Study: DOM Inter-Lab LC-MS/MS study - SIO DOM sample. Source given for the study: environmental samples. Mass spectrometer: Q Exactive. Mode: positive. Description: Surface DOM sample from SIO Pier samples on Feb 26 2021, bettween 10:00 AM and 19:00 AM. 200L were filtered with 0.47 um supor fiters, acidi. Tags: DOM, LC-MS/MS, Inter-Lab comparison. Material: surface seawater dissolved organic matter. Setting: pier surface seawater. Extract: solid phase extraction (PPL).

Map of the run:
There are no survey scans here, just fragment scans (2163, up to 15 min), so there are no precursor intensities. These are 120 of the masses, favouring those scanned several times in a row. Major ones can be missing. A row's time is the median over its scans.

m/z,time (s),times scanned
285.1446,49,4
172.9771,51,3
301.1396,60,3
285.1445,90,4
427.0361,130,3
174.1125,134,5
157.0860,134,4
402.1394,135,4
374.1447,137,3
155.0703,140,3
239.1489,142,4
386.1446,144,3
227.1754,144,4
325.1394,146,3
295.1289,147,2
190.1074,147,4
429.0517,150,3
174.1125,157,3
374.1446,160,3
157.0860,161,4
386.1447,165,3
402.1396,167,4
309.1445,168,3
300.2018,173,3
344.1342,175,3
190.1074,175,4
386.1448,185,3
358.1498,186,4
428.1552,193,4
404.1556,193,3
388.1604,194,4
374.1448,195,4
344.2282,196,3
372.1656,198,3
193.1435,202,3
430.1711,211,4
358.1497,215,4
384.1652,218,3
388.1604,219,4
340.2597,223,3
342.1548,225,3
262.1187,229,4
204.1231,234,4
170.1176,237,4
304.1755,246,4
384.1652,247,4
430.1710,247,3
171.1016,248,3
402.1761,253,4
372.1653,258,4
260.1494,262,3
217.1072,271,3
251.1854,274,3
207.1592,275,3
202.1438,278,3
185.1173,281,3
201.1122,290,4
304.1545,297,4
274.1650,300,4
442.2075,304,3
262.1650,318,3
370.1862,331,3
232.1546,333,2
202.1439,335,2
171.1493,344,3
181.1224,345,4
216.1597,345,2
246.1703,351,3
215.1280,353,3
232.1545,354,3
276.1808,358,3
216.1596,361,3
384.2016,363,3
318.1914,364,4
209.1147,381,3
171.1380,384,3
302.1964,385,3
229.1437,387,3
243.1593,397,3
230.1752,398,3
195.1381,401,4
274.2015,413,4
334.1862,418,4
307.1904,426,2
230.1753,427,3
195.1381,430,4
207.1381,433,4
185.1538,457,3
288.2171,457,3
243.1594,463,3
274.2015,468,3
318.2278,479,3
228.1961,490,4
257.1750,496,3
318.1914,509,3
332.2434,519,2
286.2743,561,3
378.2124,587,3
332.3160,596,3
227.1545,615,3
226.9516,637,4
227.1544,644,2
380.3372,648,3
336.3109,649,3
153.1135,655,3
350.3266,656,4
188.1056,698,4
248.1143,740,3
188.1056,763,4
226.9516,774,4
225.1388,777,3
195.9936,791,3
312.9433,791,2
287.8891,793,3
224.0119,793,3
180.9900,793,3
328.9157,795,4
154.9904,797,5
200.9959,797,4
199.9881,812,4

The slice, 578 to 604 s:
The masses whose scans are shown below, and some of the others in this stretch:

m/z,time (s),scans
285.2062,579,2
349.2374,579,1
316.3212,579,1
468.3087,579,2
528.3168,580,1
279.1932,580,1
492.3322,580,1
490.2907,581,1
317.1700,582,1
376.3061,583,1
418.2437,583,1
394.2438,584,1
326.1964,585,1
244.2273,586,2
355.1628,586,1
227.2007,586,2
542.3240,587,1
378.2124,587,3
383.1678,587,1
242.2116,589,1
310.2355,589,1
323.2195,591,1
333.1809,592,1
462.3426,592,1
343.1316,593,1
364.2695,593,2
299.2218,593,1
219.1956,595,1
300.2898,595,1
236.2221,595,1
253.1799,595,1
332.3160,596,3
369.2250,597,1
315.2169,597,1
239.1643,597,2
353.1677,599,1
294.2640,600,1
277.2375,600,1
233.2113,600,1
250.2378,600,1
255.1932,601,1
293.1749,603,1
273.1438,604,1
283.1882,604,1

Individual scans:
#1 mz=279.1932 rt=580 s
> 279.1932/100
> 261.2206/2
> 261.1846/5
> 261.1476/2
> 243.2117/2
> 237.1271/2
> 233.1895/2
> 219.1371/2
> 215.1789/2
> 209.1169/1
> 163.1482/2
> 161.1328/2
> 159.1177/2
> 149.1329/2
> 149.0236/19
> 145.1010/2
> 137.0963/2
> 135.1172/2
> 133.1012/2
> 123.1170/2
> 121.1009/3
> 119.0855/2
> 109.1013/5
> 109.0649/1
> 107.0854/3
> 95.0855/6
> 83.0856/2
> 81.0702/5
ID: Formula candidates: C15H28NaO3+, score 0.24. By mass alone: 123.1170 C9H15+, 121.1009 C9H13+, 109.1013 C8H13+, 95.0855 C7H11+, 83.0856 C6H11+, 81.0702 C6H9+.

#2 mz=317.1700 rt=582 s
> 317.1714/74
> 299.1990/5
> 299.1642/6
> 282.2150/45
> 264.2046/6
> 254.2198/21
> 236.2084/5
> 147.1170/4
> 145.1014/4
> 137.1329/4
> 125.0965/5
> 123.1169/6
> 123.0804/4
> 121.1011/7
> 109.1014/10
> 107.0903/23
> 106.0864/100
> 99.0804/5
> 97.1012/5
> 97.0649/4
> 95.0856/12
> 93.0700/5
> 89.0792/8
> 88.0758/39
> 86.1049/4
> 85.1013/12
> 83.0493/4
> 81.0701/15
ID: Best ion formula, uncertain: C14H25N2O6+.
Assigned peaks: 81.0701 = C6H9+; 83.0493 = C5H7O+; 85.1013 = C6H13+; 88.0758 = C4H10NO+; 93.0700 = C7H9+; 95.0856 = C7H11+; 97.0649 = C6H9O+; 97.1012 = C7H13+; 99.0804 = C6H11O+; 106.0864 = C4H12NO2+; 109.1014 = C8H13+; 121.1011 = C9H13+; 123.1169 = C9H15+; 125.0965 = C8H13O+; 137.1329 = C10H17+; 145.1014 = C11H13+; 147.1170 = C11H15+; 317.1714 = C14H25N2O6+ precursor

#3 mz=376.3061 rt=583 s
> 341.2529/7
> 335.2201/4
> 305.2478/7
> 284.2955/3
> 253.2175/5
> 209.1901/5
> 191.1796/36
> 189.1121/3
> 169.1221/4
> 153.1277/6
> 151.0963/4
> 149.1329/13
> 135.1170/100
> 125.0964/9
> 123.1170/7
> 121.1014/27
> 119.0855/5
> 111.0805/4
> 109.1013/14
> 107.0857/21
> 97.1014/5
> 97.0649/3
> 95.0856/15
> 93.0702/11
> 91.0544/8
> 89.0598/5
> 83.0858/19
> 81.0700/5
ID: Likely formula C20H38O5 ([M+NH4]+, ion C20H42NO5+).
Assigned peaks: 81.0700 = C6H9+; 83.0858 = C6H11+; 91.0544 = C7H7+; 93.0702 = C7H9+; 95.0856 = C7H11+; 97.1014 = C7H13+; 107.0857 = C8H11+; 109.1013 = C8H13+; 111.0805 = C7H11O+; 119.0855 = C9H11+; 121.1014 = C9H13+; 123.1170 = C9H15+; 125.0964 = C8H13O+; 135.1170 = C10H15+; 149.1329 = C11H17+; 153.1277 = C10H17O+; 191.1796 = C14H23+; 305.2478 = C20H33O2+

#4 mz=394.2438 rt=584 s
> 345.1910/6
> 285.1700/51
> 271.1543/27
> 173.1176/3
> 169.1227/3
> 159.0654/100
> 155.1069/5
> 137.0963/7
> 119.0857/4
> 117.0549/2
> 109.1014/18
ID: Best ion formula, uncertain: C18H36NO8+. This spectrum alone may not be enough to confirm it.
Assigned peaks: 109.1014 = C8H13+; 119.0857 = C9H11+; 137.0963 = C9H13O+; 155.1069 = C9H15O2+; 159.0654 = C7H11O4+; 285.1700 = C15H25O5+; 345.1910 = C17H29O7+

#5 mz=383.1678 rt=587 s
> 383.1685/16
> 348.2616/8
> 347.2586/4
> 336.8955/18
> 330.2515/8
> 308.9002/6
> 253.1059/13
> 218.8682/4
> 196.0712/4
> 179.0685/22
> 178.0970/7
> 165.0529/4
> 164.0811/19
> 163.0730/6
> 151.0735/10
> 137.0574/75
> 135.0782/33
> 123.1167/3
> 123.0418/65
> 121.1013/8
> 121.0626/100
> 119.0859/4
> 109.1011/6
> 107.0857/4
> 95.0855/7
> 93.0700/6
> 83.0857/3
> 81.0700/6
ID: Likely formula C17H28O8 ([M+Na]+, ion C17H28NaO8+).
Assigned peaks: 81.0700 = C6H9+; 93.0700 = C7H9+; 95.0855 = C7H11+; 109.1011 = C8H13+; 121.0626 = C6H10NaO+; 121.1013 = C9H13+; 123.0418 = C5H8NaO2+; 135.0782 = C7H12NaO+; 137.0574 = C6H10NaO2+; 151.0735 = C7H12NaO2+; 163.0730 = C8H12NaO2+; 179.0685 = C8H12NaO3+; 253.1059 = C11H18NaO5+; 383.1685 = C17H28NaO8+ precursor

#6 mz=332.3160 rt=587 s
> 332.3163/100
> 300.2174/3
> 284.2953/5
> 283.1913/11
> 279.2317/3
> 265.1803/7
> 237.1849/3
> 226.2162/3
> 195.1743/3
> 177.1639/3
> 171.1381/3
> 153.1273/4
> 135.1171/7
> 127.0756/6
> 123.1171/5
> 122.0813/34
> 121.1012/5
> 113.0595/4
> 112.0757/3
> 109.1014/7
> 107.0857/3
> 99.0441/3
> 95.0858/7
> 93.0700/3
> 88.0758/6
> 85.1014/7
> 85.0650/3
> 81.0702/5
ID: Likely formula C19H41NO3 ([M+H]+, ion C19H42NO3+). This scan alone may not settle the call.
Assigned peaks: 81.0702 = C6H9+; 85.0650 = C5H9O+; 85.1014 = C6H13+; 88.0758 = C4H10NO+; 93.0700 = C7H9+; 95.0858 = C7H11+; 99.0441 = C5H7O2+; 107.0857 = C8H11+; 109.1014 = C8H13+; 112.0757 = C6H10NO+; 113.0595 = C6H9O2+; 121.1012 = C9H13+; 122.0813 = C4H12NO3+; 123.1171 = C9H15+; 127.0756 = C7H11O2+; 135.1171 = C10H15+; 153.1273 = C10H17O+; 171.1381 = C10H19O2+; 177.1639 = C13H21+; 284.2953 = C18H38NO+ (CH4O2 lost); 332.3163 = C19H42NO3+ precursor
Ranked candidates for C19H41NO3 [M+H]+: CCCCCCCCCCCCCCC[N+]([O-])(CCO)CCO (in silico) 0.13; something else 0.87

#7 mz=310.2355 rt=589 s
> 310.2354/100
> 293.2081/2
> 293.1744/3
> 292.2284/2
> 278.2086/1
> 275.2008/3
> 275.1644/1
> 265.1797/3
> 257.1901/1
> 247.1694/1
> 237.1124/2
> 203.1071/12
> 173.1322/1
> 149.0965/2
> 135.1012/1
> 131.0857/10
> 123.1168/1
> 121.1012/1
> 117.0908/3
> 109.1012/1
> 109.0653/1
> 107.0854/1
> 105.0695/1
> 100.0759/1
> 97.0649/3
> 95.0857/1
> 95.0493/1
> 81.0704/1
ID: Best ion formula, uncertain: C16H33NNaO3+. This ion alone may not settle the call.

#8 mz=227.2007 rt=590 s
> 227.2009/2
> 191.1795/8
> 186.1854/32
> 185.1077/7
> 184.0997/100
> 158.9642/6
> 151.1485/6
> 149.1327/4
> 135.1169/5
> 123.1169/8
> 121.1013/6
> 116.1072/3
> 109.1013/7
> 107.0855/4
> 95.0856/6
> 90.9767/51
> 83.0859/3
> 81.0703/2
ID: Likely formula C14H26O2 ([M+H]+, ion C14H27O2+). Much of the strong signal is not assigned to this ion.

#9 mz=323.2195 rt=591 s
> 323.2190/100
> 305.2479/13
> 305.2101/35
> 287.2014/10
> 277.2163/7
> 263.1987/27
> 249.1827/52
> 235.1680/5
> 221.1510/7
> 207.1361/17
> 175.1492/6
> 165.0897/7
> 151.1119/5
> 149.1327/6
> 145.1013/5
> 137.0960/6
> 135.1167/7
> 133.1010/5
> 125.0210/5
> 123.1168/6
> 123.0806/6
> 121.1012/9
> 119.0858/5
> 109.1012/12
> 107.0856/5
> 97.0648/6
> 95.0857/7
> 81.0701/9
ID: Formula candidates: C17H32NaO4+, score 0.15. Precursor loses H2O to 305.2101, C2H4O2 to 263.1987. By mass alone: 123.1168 C9H15+, 123.0806 C8H11O+, 121.1012 C9H13+, 119.0858 C9H11+, 109.1012 C8H13+, 107.0856 C8H11+, 97.0648 C6H9O+, 95.0857 C7H11+, 81.0701 C6H9+.

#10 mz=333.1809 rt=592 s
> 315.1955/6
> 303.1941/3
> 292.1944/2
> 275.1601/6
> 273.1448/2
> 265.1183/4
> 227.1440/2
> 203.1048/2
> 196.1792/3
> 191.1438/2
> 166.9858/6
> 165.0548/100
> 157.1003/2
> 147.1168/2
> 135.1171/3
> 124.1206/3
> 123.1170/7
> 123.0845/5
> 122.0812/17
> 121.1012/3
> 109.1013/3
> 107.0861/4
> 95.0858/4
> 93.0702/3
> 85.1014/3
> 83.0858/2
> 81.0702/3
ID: [M+H]+ of C18H24N2O4; probably Isoxaben, CCC(C)(CC)c1cc(NC(=O)c2c(OC)cccc2OC)on1 or a near isomer.
Assigned peaks: 95.0858 = C7H11+; 122.0812 = C4H12NO3+; 123.1170 = C9H15+; 165.0548 = C9H9O3+; 265.1183 = C13H17N2O4+ (C5H8 lost)
Ranked candidates for C18H24N2O4 [M+H]+: Isoxaben, CCC(C)(CC)c1cc(NC(=O)c2c(OC)cccc2OC)on1 0.17; something else 0.83

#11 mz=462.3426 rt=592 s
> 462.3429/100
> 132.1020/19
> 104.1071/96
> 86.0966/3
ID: Tentatively LDGCC 14:0, CCCCCCCCCCCCCC(=O)OCC(O)COC(OCC[N+](C)(C)C)C(=O)[O-] or a related isomer (C24H47NO7, [M+H]+).
Assigned peaks: 104.1071 = C5H14NO+; 132.1020 = C6H14NO2+; 462.3429 = C24H48NO7+ precursor

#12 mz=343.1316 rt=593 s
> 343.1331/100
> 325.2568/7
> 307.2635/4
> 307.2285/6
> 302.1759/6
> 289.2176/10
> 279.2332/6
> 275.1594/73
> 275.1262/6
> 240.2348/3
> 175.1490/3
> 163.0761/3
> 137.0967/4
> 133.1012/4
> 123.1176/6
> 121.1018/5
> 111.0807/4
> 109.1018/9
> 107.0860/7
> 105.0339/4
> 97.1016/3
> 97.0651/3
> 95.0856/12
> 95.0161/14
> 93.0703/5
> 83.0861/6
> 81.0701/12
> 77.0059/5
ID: By mass alone: 133.1012 C10H13+, 109.1018 C8H13+, 107.0860 C8H11+, 95.0856 C7H11+, 93.0703 C7H9+, 83.0861 C6H11+, 81.0701 C6H9+.

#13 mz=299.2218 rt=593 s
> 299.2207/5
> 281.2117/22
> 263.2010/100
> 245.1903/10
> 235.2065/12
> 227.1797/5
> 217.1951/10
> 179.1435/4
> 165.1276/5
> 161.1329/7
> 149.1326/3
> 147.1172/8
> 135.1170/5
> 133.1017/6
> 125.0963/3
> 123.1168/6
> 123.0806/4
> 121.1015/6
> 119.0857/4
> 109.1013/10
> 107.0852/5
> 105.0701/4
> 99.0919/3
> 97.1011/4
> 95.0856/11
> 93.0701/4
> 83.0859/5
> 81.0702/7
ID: The ion is C17H31O4+.
Assigned peaks: 81.0702 = C6H9+; 83.0859 = C6H11+; 93.0701 = C7H9+; 95.0856 = C7H11+; 97.1011 = C7H13+; 107.0852 = C8H11+; 109.1013 = C8H13+; 119.0857 = C9H11+; 121.1015 = C9H13+; 123.0806 = C8H11O+; 123.1168 = C9H15+; 133.1017 = C10H13+; 135.1170 = C10H15+; 147.1172 = C11H15+; 161.1329 = C12H17+; 165.1276 = C11H17O+; 217.1951 = C16H25+; 227.1797 = C17H23+; 235.2065 = C16H27O+ (CH2O2 + H2O lost); 245.1903 = C17H25O+ (3 H2O lost); 263.2010 = C17H27O2+ (2 H2O lost); 281.2117 = C17H29O3+ (H2O lost); 299.2207 = C17H31O4+ precursor

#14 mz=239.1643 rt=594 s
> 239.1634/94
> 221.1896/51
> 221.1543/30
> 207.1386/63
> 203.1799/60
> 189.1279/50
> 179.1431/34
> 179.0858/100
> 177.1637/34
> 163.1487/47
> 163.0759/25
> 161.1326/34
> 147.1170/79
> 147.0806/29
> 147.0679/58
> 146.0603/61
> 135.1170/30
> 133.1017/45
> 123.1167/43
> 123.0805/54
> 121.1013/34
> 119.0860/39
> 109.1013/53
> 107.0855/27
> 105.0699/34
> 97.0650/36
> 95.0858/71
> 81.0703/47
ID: The ion is C14H23O3+.
Assigned peaks: 81.0703 = C6H9+; 95.0858 = C7H11+; 97.0650 = C6H9O+; 105.0699 = C8H9+; 107.0855 = C8H11+; 109.1013 = C8H13+; 119.0860 = C9H11+; 121.1013 = C9H13+; 123.0805 = C8H11O+; 123.1167 = C9H15+; 133.1017 = C10H13+; 135.1170 = C10H15+; 147.1170 = C11H15+ (C3H8O3 lost); 161.1326 = C12H17+ (C2H6O3 lost); 163.1487 = C12H19+ (C2H4O3 lost); 177.1637 = C13H21+ (CH2O3 lost); 179.1431 = C12H19O+ (C2H4O2 lost); 189.1279 = C13H17O+; 207.1386 = C13H19O2+ (CH4O lost); 221.1543 = C14H21O2+ (H2O lost); 239.1634 = C14H23O3+ precursor

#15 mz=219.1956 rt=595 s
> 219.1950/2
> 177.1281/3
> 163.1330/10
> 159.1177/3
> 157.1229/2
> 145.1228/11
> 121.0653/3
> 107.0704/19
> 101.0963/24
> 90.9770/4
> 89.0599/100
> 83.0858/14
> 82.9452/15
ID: Tentatively 1-[2-(2-butoxyethoxy)ethoxy]butane, CCCCOCCOCCOCCCC or a related isomer (C12H26O3, [M+H]+). Class: Organooxygen compounds.
Assigned peaks: 83.0858 = C6H11+; 101.0963 = C6H13O+; 107.0704 = C4H11O3+; 145.1228 = C8H17O2+ (C4H10O lost); 163.1330 = C8H19O3+ (C4H8 lost); 219.1950 = C12H27O3+ precursor

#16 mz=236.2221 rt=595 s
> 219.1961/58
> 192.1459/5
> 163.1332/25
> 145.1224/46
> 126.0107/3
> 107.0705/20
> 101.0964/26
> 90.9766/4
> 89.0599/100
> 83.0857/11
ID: Elutes with scan 15, and together they fit one molecule, C12H26O3, as [M+H]+ there and [M+NH4]+ here. [M+NH4]+ of C12H26O3, probably 1-[2-(2-butoxyethoxy)ethoxy]butane, CCCCOCCOCCOCCCC. Class: Organooxygen compounds.
Assigned peaks: 83.0857 = C6H11+; 101.0964 = C6H13O+; 107.0705 = C4H11O3+; 163.1332 = C8H19O3+ (C4H11N lost); 219.1961 = C12H27O3+ (NH3 lost)
Ranked candidates for C12H26O3 [M+NH4]+: 1-[2-(2-butoxyethoxy)ethoxy]butane, CCCCOCCOCCOCCCC 0.80; something else 0.20

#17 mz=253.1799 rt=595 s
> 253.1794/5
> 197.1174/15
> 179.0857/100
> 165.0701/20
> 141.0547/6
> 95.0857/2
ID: Likely formula C15H24O3 ([M+H]+, ion C15H25O3+). Much of the strong signal is not assigned to this ion.

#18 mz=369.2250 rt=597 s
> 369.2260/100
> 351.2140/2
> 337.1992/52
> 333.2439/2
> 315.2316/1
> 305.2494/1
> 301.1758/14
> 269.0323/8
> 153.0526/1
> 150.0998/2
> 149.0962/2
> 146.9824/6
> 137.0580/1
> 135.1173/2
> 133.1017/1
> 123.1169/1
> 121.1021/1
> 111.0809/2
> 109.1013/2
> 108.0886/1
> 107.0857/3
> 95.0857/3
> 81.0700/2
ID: Best ion formula, uncertain: C18H34NaO6+. This scan alone may not settle the call.
Assigned peaks: 95.0857 = C7H11+; 107.0857 = C8H11+; 111.0809 = C7H11O+; 149.0962 = C10H13O+; 337.1992 = C17H30NaO5+ (CH4O lost); 351.2140 = C18H32NaO5+ (H2O lost); 369.2260 = C18H34NaO6+ precursor

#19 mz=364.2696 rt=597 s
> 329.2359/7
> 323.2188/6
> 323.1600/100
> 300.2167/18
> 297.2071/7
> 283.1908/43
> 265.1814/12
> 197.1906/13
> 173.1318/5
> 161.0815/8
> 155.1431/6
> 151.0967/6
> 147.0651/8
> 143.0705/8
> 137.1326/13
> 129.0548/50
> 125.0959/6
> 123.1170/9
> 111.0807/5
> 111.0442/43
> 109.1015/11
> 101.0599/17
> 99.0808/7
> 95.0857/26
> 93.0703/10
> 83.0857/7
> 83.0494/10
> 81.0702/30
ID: Likely formula C18H34O6 ([M+NH4]+, ion C18H38NO6+). Class: Fatty Acyls.
Assigned peaks: 81.0702 = C6H9+; 83.0494 = C5H7O+; 83.0857 = C6H11+; 93.0703 = C7H9+; 95.0857 = C7H11+; 99.0808 = C6H11O+; 101.0599 = C5H9O2+; 109.1015 = C8H13+; 111.0442 = C6H7O2+; 111.0807 = C7H11O+; 123.1170 = C9H15+; 125.0959 = C8H13O+; 129.0548 = C6H9O3+; 137.1326 = C10H17+; 143.0705 = C7H11O3+; 147.0651 = C6H11O4+; 151.0967 = C6H15O4+; 155.1431 = C10H19O+; 161.0815 = C7H13O4+; 173.1318 = C13H17+; 197.1906 = C13H25O+; 283.1908 = C16H27O4+; 297.2071 = C17H29O4+; 300.2167 = C16H30NO4+

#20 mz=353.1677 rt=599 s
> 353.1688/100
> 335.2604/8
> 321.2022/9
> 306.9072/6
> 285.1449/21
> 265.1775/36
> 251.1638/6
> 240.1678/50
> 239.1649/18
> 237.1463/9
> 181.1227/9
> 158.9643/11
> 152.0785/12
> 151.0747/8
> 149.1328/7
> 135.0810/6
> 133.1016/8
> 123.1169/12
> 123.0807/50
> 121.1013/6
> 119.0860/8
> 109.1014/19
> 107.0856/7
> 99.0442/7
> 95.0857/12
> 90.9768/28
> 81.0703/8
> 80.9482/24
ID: By mass alone: 149.1328 C11H17+, 135.0810 C9H11O+, 133.1016 C10H13+, 123.1169 C9H15+, 123.0807 C8H11O+, 121.1013 C9H13+, 119.0860 C9H11+, 109.1014 C8H13+, 107.0856 C8H11+, 99.0442 C5H7O2+, 95.0857 C7H11+, 81.0703 C6H9+.

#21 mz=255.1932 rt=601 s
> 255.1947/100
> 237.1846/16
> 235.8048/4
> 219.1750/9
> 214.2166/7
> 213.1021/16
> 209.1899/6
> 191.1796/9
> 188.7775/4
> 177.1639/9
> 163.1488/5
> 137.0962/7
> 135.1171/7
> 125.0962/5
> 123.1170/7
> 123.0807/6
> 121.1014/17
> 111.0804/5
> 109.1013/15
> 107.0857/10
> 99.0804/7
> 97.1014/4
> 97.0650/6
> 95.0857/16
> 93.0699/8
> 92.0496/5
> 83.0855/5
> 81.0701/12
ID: Likely formula C13H28O3 ([M+Na]+, ion C13H28NaO3+). Class: Organooxygen compounds. This ion alone may not settle the call.
Assigned peaks: 81.0701 = C6H9+; 83.0855 = C6H11+; 93.0699 = C7H9+; 95.0857 = C7H11+; 97.0650 = C6H9O+; 97.1014 = C7H13+; 99.0804 = C6H11O+; 107.0857 = C8H11+; 109.1013 = C8H13+; 111.0804 = C7H11O+; 121.1014 = C9H13+; 123.1170 = C9H15+; 125.0962 = C8H13O+; 135.1171 = C10H15+; 163.1488 = C12H19+; 177.1639 = C13H21+; 255.1947 = C13H28NaO3+ precursor

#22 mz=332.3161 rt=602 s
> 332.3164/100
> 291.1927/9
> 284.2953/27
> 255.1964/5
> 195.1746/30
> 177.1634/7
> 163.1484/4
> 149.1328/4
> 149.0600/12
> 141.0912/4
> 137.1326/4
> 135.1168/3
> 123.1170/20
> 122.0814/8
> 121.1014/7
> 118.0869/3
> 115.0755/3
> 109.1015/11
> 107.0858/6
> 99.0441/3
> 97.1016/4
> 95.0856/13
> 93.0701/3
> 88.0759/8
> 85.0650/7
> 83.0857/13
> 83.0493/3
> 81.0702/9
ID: Likely formula C19H41NO3 ([M+H]+, ion C19H42NO3+). This scan alone may not settle the call.
Assigned peaks: 81.0702 = C6H9+; 83.0493 = C5H7O+; 83.0857 = C6H11+; 85.0650 = C5H9O+; 88.0759 = C4H10NO+; 93.0701 = C7H9+; 95.0856 = C7H11+; 97.1016 = C7H13+; 99.0441 = C5H7O2+; 107.0858 = C8H11+; 109.1015 = C8H13+; 115.0755 = C6H11O2+; 118.0869 = C5H12NO2+; 121.1014 = C9H13+; 122.0814 = C4H12NO3+; 123.1170 = C9H15+; 135.1168 = C10H15+; 137.1326 = C10H17+; 141.0912 = C8H13O2+; 149.1328 = C11H17+; 163.1484 = C12H19+; 177.1634 = C13H21+; 284.2953 = C18H38NO+ (CH4O2 lost); 332.3164 = C19H42NO3+ precursor
Ranked candidates for C19H41NO3 [M+H]+: CCCCCCCCCCCCCCC[N+]([O-])(CCO)CCO (in silico) 0.13; something else 0.87

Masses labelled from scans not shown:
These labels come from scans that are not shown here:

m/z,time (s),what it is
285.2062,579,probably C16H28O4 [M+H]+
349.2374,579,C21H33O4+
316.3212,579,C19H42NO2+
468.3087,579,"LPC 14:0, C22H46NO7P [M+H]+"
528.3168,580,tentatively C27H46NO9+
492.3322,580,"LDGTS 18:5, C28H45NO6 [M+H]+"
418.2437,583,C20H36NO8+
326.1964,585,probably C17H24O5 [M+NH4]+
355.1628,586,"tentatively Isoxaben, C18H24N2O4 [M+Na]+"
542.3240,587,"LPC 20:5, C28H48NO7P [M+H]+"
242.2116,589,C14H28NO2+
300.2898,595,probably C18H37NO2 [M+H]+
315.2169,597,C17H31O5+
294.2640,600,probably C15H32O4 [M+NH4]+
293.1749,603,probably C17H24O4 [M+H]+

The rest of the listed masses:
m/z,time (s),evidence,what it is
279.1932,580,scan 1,unknown
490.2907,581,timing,probably [M+Na]+ of the molecule that gives 468.3087 (LPC 14:0)
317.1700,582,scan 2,tentatively C14H25N2O6+
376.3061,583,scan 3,probably C20H38O5 [M+NH4]+
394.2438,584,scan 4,tentatively C18H36NO8+
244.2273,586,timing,probably [M+NH4]+ of the molecule that gives 227.2007 (C14H26O2)
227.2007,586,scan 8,probably C14H26O2 [M+H]+ (the spectrum may be mixed)
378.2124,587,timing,probably [M+NH4]+ of the molecule that gives 383.1678 (C17H28O8)
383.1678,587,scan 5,probably C17H28O8 [M+Na]+
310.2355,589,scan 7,tentatively C16H33NNaO3+
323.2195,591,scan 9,unknown
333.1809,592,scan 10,"likely Isoxaben or an isomer, C18H24N2O4 [M+H]+"
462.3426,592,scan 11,"tentatively LDGCC 14:0 or an isomer, C24H47NO7 [M+H]+"
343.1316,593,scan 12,unknown
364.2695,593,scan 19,probably C18H34O6 [M+NH4]+
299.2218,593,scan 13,C17H31O4+
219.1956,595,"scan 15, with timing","probably [M+H]+ of the molecule that gives 236.2221 (likely 1-[2-(2-butoxyethoxy)ethoxy]butane), usually a lab contaminant"
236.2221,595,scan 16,"likely 1-[2-(2-butoxyethoxy)ethoxy]butane, C12H26O3 [M+NH4]+, usually a lab contaminant"
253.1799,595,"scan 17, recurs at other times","probably C15H24O3 [M+H]+ (the spectrum may be mixed) (perhaps background, or a peak's tail)"
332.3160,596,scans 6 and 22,probably C19H41NO3 [M+H]+
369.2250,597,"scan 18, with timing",probably [M+Na]+ of the molecule that gives 364.2695 (C18H34O6)
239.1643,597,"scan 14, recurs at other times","C14H23O3+ (perhaps background, or a peak's tail)"
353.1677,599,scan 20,unknown
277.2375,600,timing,probably [M+H]+ of the molecule that gives 294.2640 (C15H32O4)
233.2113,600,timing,probably [M+H]+ of the molecule that gives 255.1932 (C13H28O3)
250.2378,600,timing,probably [M+NH4]+ of the molecule that gives 255.1932 (C13H28O3)
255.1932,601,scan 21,probably C13H28O3 [M+Na]+
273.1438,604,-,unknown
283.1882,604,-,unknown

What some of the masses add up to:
- At 579 s, 2 masses probably come from one molecule, LPC 14:0 (C22H46NO7P): 468.3087 [M+H]+ and 490.2907 [M+Na]+.
- At 586 s, 2 masses probably come from one molecule, C14H26O2: 227.2007 [M+H]+ and 244.2273 [M+NH4]+.
- At 587 s, 2 masses probably come from one molecule, C17H28O8: 383.1678 [M+Na]+ and 378.2124 [M+NH4]+.
- At 593 s, 2 masses probably come from one molecule, C18H34O6: 364.2695 [M+NH4]+ and 369.2250 [M+Na]+.
- At 595 s, 2 masses probably come from one molecule, likely 1-[2-(2-butoxyethoxy)ethoxy]butane (C12H26O3), usually a lab contaminant: 236.2221 [M+NH4]+ and 219.1956 [M+H]+.
- At 600 s, 2 masses probably come from one molecule, C15H32O4: 294.2640 [M+NH4]+ and 277.2375 [M+H]+.
- At 601 s, 3 masses probably come from one molecule, C13H28O3: 255.1932 [M+Na]+, 233.2113 [M+H]+ and 250.2378 [M+NH4]+.